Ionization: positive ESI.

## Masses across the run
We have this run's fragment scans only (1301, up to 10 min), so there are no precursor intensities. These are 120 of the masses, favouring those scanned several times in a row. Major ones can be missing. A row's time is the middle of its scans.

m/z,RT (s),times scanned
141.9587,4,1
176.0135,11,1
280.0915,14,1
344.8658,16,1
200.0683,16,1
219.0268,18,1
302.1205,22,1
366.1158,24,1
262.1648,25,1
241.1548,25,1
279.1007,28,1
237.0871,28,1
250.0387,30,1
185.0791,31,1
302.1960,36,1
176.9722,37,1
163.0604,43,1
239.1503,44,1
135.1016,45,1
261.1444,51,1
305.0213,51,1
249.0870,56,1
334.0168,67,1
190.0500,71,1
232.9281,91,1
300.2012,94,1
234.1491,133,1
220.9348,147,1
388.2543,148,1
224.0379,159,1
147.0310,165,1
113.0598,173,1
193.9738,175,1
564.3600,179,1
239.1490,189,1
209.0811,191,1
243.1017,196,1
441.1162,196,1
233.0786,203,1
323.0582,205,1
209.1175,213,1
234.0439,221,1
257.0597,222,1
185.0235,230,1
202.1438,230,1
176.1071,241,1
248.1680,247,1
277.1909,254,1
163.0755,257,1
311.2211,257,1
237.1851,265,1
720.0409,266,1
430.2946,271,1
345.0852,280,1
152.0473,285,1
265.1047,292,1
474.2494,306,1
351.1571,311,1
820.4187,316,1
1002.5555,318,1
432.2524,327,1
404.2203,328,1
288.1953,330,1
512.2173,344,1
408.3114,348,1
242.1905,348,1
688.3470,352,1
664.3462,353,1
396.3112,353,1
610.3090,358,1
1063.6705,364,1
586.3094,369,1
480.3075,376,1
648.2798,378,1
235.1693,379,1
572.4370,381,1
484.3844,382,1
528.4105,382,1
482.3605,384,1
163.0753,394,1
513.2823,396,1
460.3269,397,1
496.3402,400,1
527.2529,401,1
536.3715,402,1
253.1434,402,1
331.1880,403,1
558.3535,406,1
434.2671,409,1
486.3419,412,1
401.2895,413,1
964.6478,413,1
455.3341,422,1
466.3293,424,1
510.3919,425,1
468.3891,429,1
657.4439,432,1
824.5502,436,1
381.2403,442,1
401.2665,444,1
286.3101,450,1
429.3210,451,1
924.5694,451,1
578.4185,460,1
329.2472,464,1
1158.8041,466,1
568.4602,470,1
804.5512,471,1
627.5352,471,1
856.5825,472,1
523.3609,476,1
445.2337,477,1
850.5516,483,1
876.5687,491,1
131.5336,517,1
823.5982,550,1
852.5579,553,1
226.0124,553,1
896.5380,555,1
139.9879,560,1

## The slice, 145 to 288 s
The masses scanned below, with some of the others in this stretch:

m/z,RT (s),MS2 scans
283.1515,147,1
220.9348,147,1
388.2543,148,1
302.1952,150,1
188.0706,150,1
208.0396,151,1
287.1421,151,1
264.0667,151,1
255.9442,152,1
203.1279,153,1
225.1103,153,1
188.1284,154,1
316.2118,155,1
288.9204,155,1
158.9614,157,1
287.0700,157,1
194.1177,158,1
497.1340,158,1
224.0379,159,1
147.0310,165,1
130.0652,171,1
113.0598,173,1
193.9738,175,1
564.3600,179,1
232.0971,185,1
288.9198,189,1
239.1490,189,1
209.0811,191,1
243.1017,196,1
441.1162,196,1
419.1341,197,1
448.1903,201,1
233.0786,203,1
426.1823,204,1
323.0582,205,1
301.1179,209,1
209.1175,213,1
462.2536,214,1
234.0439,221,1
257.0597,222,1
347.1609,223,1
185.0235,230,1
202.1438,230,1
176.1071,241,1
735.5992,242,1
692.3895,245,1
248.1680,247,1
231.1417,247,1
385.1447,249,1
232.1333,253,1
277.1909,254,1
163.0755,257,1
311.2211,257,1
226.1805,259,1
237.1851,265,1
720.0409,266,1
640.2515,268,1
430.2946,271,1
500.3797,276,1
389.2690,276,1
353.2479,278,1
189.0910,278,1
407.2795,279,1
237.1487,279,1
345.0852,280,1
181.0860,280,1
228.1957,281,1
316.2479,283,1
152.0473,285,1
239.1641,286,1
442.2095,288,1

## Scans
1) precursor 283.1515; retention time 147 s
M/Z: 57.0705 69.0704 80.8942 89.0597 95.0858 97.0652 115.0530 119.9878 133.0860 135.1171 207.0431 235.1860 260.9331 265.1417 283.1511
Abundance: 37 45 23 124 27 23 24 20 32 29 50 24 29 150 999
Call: Tentative composition C13H24NaO5+. This spectrum alone may not be enough to confirm it.
Annotated peaks:
- 57.0705 C4H9+
- 69.0704 C5H9+
- 89.0597 C4H9O2+
- 95.0858 C7H11+
- 97.0652 C6H9O+
- 133.0860 C6H13O3+
- 135.1171 C10H15+
- 265.1417 C13H22NaO4+ (loss of H2O)
- 283.1511 C13H24NaO5+ (precursor)

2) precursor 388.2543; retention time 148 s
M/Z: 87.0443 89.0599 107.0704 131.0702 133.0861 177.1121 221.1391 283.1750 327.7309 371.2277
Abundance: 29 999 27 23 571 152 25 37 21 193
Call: Likely Octaethylene glycol, OCCOCCOCCOCCOCCOCCOCCOCCO (C16H34O9, [M+NH4]+). Class: Organooxygen compounds.
Possible structures for C16H34O9 [M+NH4]+ (probability):
- Octaethylene glycol, OCCOCCOCCOCCOCCOCCOCCOCCO 73%
- not listed 27%
Annotated peaks:
- 89.0599 C4H9O2+ (piece *CCOCCO)
- 133.0861 C6H13O3+ (piece *CCOCCOCCO)
- 177.1121 C8H17O4+ (piece *CCOCCOCCOCCO)
- 371.2277 C16H35O9+ (loss of NH3)

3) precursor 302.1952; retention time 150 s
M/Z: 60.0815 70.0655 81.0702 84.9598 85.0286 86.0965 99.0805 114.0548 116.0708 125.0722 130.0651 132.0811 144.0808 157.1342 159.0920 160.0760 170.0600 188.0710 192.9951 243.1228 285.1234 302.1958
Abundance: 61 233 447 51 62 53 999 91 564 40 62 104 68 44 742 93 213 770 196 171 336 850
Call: Tentative composition C15H28NO5+. This scan alone may not settle the call.
Possible structures for C15H27NO5 [M+H]+ (probability):
- CC1CCCC(CC(=O)OC(CC(=O)[O-])C[N+](C)(C)C)O1 (in silico) 9%
- not listed 91%
Annotated peaks:
- 60.0815 C3H10N+
- 70.0655 C4H8N+
- 81.0702 C6H9+
- 85.0286 C4H5O2+
- 86.0965 C5H12N+
- 99.0805 C6H11O+
- 114.0548 C5H8NO2+
- 116.0708 C5H10NO2+
- 130.0651 C9H8N+
- 132.0811 C9H10N+
- 144.0808 C10H10N+
- 160.0760 C10H10NO+
- 243.1228 C12H19O5+ (loss of C3H9N)
- 302.1958 C15H28NO5+ (precursor)

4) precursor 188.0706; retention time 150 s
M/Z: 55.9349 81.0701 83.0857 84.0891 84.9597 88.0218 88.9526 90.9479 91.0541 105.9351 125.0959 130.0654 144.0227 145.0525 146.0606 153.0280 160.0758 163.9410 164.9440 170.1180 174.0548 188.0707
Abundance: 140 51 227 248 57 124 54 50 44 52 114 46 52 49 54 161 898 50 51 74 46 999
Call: Tentative composition C11H10NO2+.

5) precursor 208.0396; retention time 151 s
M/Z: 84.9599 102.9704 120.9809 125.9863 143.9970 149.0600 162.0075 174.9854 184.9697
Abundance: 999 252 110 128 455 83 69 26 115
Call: Probably not a sample metabolite as such: calcium adduct ion, CaC7H10N3O2+.

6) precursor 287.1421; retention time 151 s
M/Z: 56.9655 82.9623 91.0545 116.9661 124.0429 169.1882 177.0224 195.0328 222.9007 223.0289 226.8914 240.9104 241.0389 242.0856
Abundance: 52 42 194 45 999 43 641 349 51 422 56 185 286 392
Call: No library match. No confident formula. Losses from the precursor: C2H7N to 242.0856. By mass alone: 91.0545 C7H7+. Often a marker: 91.0545 (benzyl or tropylium); isomers are possible.

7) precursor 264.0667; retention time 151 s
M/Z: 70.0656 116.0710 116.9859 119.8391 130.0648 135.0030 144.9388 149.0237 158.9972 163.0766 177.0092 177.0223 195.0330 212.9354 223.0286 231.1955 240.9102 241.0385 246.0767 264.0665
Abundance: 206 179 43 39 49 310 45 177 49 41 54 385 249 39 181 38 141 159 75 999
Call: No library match. No confident formula. By mass alone: 130.0648 C9H8N+, 116.0710 C5H10NO2+, 70.0656 C4H8N+. Often a marker: 70.0656 (proline immonium); isomers are possible.

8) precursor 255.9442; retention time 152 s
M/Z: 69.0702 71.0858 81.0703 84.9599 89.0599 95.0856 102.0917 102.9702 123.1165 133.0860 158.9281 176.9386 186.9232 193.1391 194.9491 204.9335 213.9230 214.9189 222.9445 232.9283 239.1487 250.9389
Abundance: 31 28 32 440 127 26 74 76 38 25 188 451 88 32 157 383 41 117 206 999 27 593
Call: Reads as inorganic or metal-containing ion.

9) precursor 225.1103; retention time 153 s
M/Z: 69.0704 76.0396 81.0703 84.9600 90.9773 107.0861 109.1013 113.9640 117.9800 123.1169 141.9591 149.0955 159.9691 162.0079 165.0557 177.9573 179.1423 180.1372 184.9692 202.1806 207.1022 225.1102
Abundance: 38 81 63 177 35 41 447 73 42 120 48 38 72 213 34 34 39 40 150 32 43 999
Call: The ion is C10H18NaO4+. This ion alone may not settle the call.

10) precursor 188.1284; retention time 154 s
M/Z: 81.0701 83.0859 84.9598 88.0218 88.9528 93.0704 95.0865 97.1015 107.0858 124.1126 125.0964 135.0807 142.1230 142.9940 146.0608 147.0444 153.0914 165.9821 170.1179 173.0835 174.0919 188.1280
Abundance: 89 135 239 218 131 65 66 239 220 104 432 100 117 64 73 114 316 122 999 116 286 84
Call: Tentatively 9-amino-9-oxononanoic acid, NC(=O)CCCCCCCC(=O)O (C9H17NO3, [M+H]+). Class: Fatty Acyls.
Possible structures for C9H17NO3 [M+H]+ (probability):
- 9-amino-9-oxononanoic acid, NC(=O)CCCCCCCC(=O)O 55%
- not listed 45%
Annotated peaks:
- 81.0701 C6H9+
- 83.0859 C6H11+
- 93.0704 C7H9+
- 95.0865 C7H11+ (loss of C2H7NO3)
- 97.1015 C7H13+ (loss of C2H5NO3)
- 107.0858 C8H11+
- 124.1126 C8H14N+ (loss of CH2O2 + H2O)
- 125.0964 C8H13O+ (loss of CH5NO2)
- 135.0807 C9H11O+ (loss of 2 H2O + NH3)
- 142.1230 C8H16NO+ (loss of CH2O2)
- 153.0914 C9H13O2+ (loss of H2O + NH3)
- 170.1179 C9H16NO2+ (loss of H2O)
- 188.1280 C9H18NO3+ (precursor)

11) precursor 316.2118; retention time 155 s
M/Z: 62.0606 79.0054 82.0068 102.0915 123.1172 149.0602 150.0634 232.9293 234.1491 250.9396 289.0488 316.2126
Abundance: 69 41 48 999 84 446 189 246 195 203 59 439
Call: Tentative composition C16H30NO5+.
Annotated peaks:
- 62.0606 C2H8NO+
- 102.0915 C5H12NO+
- 123.1172 C9H15+
- 149.0602 C9H9O2+
- 234.1491 C14H20NO2+
- 316.2126 C16H30NO5+ (precursor)

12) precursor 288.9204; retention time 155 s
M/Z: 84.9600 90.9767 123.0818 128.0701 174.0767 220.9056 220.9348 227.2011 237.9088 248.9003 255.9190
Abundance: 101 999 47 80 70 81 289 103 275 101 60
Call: Reads as inorganic or metal-containing ion.

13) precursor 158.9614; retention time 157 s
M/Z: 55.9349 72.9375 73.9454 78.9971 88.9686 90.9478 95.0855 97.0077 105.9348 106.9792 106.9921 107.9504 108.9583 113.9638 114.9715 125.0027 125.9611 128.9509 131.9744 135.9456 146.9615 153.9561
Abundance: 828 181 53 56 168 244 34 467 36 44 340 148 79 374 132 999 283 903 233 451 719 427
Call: Reads as salt cluster ion.

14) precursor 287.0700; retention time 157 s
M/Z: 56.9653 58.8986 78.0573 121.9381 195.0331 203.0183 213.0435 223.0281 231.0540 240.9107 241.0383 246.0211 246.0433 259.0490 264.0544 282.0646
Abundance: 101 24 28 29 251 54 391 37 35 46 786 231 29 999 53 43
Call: Reads as metal adduct ion.

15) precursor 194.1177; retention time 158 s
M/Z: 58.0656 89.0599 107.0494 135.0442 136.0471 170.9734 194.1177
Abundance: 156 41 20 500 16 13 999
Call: Tentatively (4-carboxyphenyl)methyl-trimethylazanium, C[N+](C)(C)Cc1ccc(C(=O)O)cc1 (C11H16NO2, [M]+).
Possible structures for C11H16NO2 [M]+ (probability):
- (4-carboxyphenyl)methyl-trimethylazanium, C[N+](C)(C)Cc1ccc(C(=O)O)cc1 58%
- (3-carboxyphenyl)methyl-trimethylazanium, C[N+](C)(C)Cc1cccc(C(=O)O)c1 6%
- not listed 36%
Annotated peaks:
- 58.0656 C3H8N+
- 107.0494 C7H7O+ (loss of C4H9NO)
- 135.0442 C8H7O2+ (loss of C3H9N)
- 194.1177 C11H16NO2+ (precursor)

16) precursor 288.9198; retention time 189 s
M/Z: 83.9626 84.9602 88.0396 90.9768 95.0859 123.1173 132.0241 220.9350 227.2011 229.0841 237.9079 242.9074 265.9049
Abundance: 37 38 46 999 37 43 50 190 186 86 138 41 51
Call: Reads as inorganic or metal-containing ion.

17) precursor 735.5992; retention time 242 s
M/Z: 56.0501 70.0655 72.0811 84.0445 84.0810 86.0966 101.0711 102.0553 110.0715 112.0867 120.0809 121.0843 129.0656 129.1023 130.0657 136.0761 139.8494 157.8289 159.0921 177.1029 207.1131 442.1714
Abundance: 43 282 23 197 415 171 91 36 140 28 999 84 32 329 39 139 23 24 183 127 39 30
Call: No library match. No confident formula. By mass alone: 159.0921 C10H11N2+, 136.0761 C8H10NO+, 129.1023 C6H13N2O+, 120.0809 C8H10N+, 110.0715 C5H8N3+, 101.0711 C4H9N2O+, 86.0966 C5H12N+, 84.0810 C5H10N+, 84.0445 C4H6NO+, 70.0655 C4H8N+. Often a marker: 159.0921 (tryptophan immonium), 120.0809 (phenylalanine immonium), 84.0810 (lysine or pipecolate immonium); isomers are possible.

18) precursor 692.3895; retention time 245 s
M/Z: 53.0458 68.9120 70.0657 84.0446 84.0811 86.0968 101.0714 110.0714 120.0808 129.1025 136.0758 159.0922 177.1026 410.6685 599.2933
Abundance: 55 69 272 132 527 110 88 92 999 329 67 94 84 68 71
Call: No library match. No confident formula. By mass alone: 159.0922 C10H11N2+, 136.0758 C8H10NO+, 129.1025 C6H13N2O+, 120.0808 C8H10N+, 110.0714 C5H8N3+, 101.0714 C4H9N2O+, 86.0968 C5H12N+, 84.0811 C5H10N+, 84.0446 C4H6NO+, 70.0657 C4H8N+. Often a marker: 120.0808 (phenylalanine immonium), 84.0811 (lysine or pipecolate immonium), 70.0657 (proline immonium); isomers are possible.

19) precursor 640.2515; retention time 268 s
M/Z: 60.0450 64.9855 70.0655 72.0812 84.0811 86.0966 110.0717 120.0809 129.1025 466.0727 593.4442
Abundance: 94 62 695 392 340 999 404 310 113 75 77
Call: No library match. No confident formula. By mass alone: 129.1025 C6H13N2O+, 120.0809 C8H10N+, 86.0966 C5H12N+, 84.0811 C5H10N+, 72.0812 C4H10N+, 70.0655 C4H8N+, 60.0450 C2H6NO+. Often a marker: 120.0809 (phenylalanine immonium), 86.0966 (leucine or isoleucine immonium), 84.0811 (lysine or pipecolate immonium); isomers are possible.

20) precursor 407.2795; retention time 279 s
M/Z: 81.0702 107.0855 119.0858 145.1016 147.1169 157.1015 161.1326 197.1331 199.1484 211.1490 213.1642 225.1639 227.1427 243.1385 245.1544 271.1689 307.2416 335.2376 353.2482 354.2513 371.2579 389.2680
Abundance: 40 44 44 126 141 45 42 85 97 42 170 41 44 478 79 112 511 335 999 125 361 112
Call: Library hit: 3-alpha-7-beta-12-keto; C24H38O5; [M+H]+; CC(CCC(=O)O)C1CCC2C3C(O)CC4CC(O)CCC4(C)C3CC(=O)C12C. Class: Lipids and lipid-like molecules > Steroids and steroid derivatives.
Annotated peaks:
- 81.0702 C6H9+
- 107.0855 C8H11+
- 119.0858 C9H11+
- 145.1016 C11H13+
- 147.1169 C11H15+
- 157.1015 C12H13+
- 161.1326 C12H17+
- 197.1331 C15H17+
- 199.1484 C15H19+
- 211.1490 C16H19+
- 213.1642 C16H21+
- 245.1544 C16H21O2+
- 307.2416 C23H31+
- 335.2376 C24H31O+
- 353.2482 C24H33O2+ (loss of 3 H2O)
- 371.2579 C24H35O3+ (loss of 2 H2O)
- 389.2680 C24H37O4+ (loss of H2O)

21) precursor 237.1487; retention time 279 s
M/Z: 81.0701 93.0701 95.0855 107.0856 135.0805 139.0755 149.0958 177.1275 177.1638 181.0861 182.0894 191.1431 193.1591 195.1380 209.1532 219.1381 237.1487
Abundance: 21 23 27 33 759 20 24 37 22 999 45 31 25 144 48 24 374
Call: The ion is C14H21O3+.
Annotated peaks:
- 135.0805 C9H11O+
- 181.0861 C10H13O3+ (loss of C4H8)
- 195.1380 C12H19O2+ (loss of C2H2O)
- 209.1532 C13H21O2+ (loss of CO)
- 237.1487 C14H21O3+ (precursor)

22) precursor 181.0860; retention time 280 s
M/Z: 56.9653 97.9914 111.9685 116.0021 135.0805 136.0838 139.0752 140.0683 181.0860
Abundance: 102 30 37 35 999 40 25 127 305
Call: Likely formula C10H12O3 ([M+H]+, ion C10H13O3+).
Annotated peaks:
- 135.0805 C9H11O+ (loss of CH2O2)
- 181.0860 C10H13O3+ (precursor)

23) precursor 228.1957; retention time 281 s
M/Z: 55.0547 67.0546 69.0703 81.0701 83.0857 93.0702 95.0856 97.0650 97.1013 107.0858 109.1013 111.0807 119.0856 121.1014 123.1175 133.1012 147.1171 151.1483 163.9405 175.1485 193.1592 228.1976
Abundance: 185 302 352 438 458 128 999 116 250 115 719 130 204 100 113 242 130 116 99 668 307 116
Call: The ion is C13H26NO2+. Class: Fatty Acyls.
Annotated peaks:
- 55.0547 C4H7+
- 67.0546 C5H7+
- 69.0703 C5H9+
- 81.0701 C6H9+
- 83.0857 C6H11+
- 93.0702 C7H9+
- 95.0856 C7H11+
- 97.0650 C6H9O+
- 97.1013 C7H13+
- 107.0858 C8H11+
- 109.1013 C8H13+
- 111.0807 C7H11O+
- 119.0856 C9H11+
- 121.1014 C9H13+
- 123.1175 C9H15+
- 133.1012 C10H13+
- 147.1171 C11H15+
- 151.1483 C11H19+ (loss of C2H7NO2)
- 175.1485 C13H19+ (loss of 2 H2O + NH3)
- 193.1592 C13H21O+ (loss of H2O + NH3)
- 228.1976 C13H26NO2+ (precursor)

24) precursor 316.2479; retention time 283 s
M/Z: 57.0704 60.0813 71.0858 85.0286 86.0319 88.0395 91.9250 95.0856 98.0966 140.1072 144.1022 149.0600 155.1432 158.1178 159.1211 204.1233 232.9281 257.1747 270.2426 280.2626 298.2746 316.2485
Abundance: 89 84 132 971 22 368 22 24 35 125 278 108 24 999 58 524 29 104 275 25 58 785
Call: CAR 10:0, C17H33NO4, [M+H]+; acylcarnitine by its class-specific fragments.
Annotated peaks:
- 57.0704 C4H9+
- 60.0813 C3H10N+
- 71.0858 C5H11+
- 85.0286 C4H5O2+
- 88.0395 C3H6NO2+
- 140.1072 C8H14NO+
- 144.1022 C7H14NO2+
- 149.0600 C9H9O2+
- 158.1178 C8H16NO2+
- 204.1233 C9H18NO4+
- 257.1747 C14H25O4+ (loss of C3H9N)
- 270.2426 C16H32NO2+ (loss of CH2O2)
- 316.2485 C17H34NO4+ (precursor)

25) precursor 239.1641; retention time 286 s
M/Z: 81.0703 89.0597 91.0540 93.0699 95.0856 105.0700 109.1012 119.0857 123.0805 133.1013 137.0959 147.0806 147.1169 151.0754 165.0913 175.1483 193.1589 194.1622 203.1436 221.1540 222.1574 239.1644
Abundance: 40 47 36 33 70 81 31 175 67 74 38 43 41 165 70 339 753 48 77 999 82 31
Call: Putatively 3,4-Dimethyl-5-pentyl-2-furanpropanoic acid (C14H22O3, [M+H]+): OC(=O)CCc1oc(CCCCC)c(C)c1C.
Annotated peaks:
- 81.0703 C6H9+
- 91.0540 C7H7+
- 93.0699 C7H9+
- 95.0856 C7H11+
- 105.0700 C8H9+
- 109.1012 C8H13+
- 119.0857 C9H11+
- 123.0805 C8H11O+
- 133.1013 C10H13+
- 137.0959 C9H13O+
- 147.1169 C11H15+ (loss of C3H8O3)
- 151.0754 C9H11O2+ (loss of C5H12O)
- 165.0913 C10H13O2+ (loss of C4H10O)
- 175.1483 C13H19+ (loss of CH2O2 + H2O)
- 193.1589 C13H21O+ (loss of CH2O2)
- 203.1436 C14H19O+ (loss of 2 H2O)
- 221.1540 C14H21O2+ (loss of H2O)
- 239.1644 C14H23O3+ (precursor)

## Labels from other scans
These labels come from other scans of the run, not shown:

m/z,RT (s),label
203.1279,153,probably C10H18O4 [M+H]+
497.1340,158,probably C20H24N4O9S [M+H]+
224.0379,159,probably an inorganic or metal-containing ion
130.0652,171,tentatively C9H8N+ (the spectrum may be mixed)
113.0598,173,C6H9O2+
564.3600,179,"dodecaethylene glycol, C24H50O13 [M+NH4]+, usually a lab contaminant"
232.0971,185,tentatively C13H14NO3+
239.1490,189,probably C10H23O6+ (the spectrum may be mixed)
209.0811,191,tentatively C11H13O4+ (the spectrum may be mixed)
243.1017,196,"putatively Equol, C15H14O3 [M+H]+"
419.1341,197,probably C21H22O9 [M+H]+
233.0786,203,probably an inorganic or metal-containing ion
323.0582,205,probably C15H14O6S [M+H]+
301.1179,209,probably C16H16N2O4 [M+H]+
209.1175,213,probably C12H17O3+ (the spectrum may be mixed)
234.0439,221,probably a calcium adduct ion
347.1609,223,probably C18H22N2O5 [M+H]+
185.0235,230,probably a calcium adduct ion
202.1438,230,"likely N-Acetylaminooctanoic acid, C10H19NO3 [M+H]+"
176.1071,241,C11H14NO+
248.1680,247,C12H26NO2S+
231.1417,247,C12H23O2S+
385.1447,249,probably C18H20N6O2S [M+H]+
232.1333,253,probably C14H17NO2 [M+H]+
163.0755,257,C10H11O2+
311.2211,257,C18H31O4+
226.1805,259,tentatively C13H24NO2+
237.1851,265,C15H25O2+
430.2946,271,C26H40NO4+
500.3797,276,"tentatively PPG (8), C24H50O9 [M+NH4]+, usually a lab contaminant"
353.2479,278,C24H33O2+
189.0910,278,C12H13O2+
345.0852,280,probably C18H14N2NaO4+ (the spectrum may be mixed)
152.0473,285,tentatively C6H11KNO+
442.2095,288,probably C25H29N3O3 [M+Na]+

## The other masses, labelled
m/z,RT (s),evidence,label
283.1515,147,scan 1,tentatively C13H24NaO5+
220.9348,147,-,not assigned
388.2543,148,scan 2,"likely Octaethylene glycol, C16H34O9 [M+NH4]+, usually a lab contaminant"
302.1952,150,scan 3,tentatively C15H28NO5+
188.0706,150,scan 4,tentatively C11H10NO2+
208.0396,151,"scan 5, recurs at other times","probably a calcium adduct ion (perhaps background, or a peak's tail)"
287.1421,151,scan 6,not assigned
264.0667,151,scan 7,not assigned
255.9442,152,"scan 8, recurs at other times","probably an inorganic or metal-containing ion (perhaps background, or a peak's tail)"
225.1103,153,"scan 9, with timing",probably [M+Na]+ of the molecule that gives 203.1279 (C10H18O4)
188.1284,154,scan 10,"tentatively 9-amino-9-oxononanoic acid, C9H17NO3 [M+H]+"
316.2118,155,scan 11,tentatively C16H30NO5+
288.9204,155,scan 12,probably an inorganic or metal-containing ion
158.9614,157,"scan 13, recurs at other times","probably a salt cluster ion (perhaps background, or a peak's tail)"
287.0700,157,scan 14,probably a metal adduct ion
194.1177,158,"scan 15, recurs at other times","tentatively (4-carboxyphenyl)methyl-trimethylazanium, C11H16NO2 [M]+, usually a lab contaminant (perhaps background, or a peak's tail)"
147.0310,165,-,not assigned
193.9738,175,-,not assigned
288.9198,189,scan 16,probably an inorganic or metal-containing ion
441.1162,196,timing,probably [M+Na]+ of the molecule that gives 419.1341 (C21H22O9)
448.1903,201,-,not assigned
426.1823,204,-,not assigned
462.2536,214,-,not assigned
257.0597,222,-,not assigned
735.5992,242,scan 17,not assigned
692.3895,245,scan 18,not assigned
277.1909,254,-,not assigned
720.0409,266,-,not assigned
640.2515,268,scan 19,not assigned
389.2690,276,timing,probably [M+H-H2O]+ of the molecule that gives 407.2795 (putatively 3-alpha-7-beta-12-keto)
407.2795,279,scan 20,"putatively 3-alpha-7-beta-12-keto, C24H38O5 [M+H]+"
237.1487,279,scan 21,C14H21O3+
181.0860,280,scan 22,probably C10H12O3 [M+H]+
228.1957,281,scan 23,C13H26NO2+
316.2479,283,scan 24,"CAR 10:0, C17H33NO4 [M+H]+"
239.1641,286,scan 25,"putatively 3,4-Dimethyl-5-pentyl-2-furanpropanoic acid, C14H22O3 [M+H]+"

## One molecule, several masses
- At 153 s, 2 masses probably come from one molecule, C10H18O4: 203.1279 [M+H]+ and 225.1103 [M+Na]+.
- At 197 s, 2 masses probably come from one molecule, C21H22O9: 419.1341 [M+H]+ and 441.1162 [M+Na]+.
- At 279 s, 2 masses probably come from one molecule, putatively 3-alpha-7-beta-12-keto (C24H38O5): 407.2795 [M+H]+ and 389.2690 [M+H-H2O]+.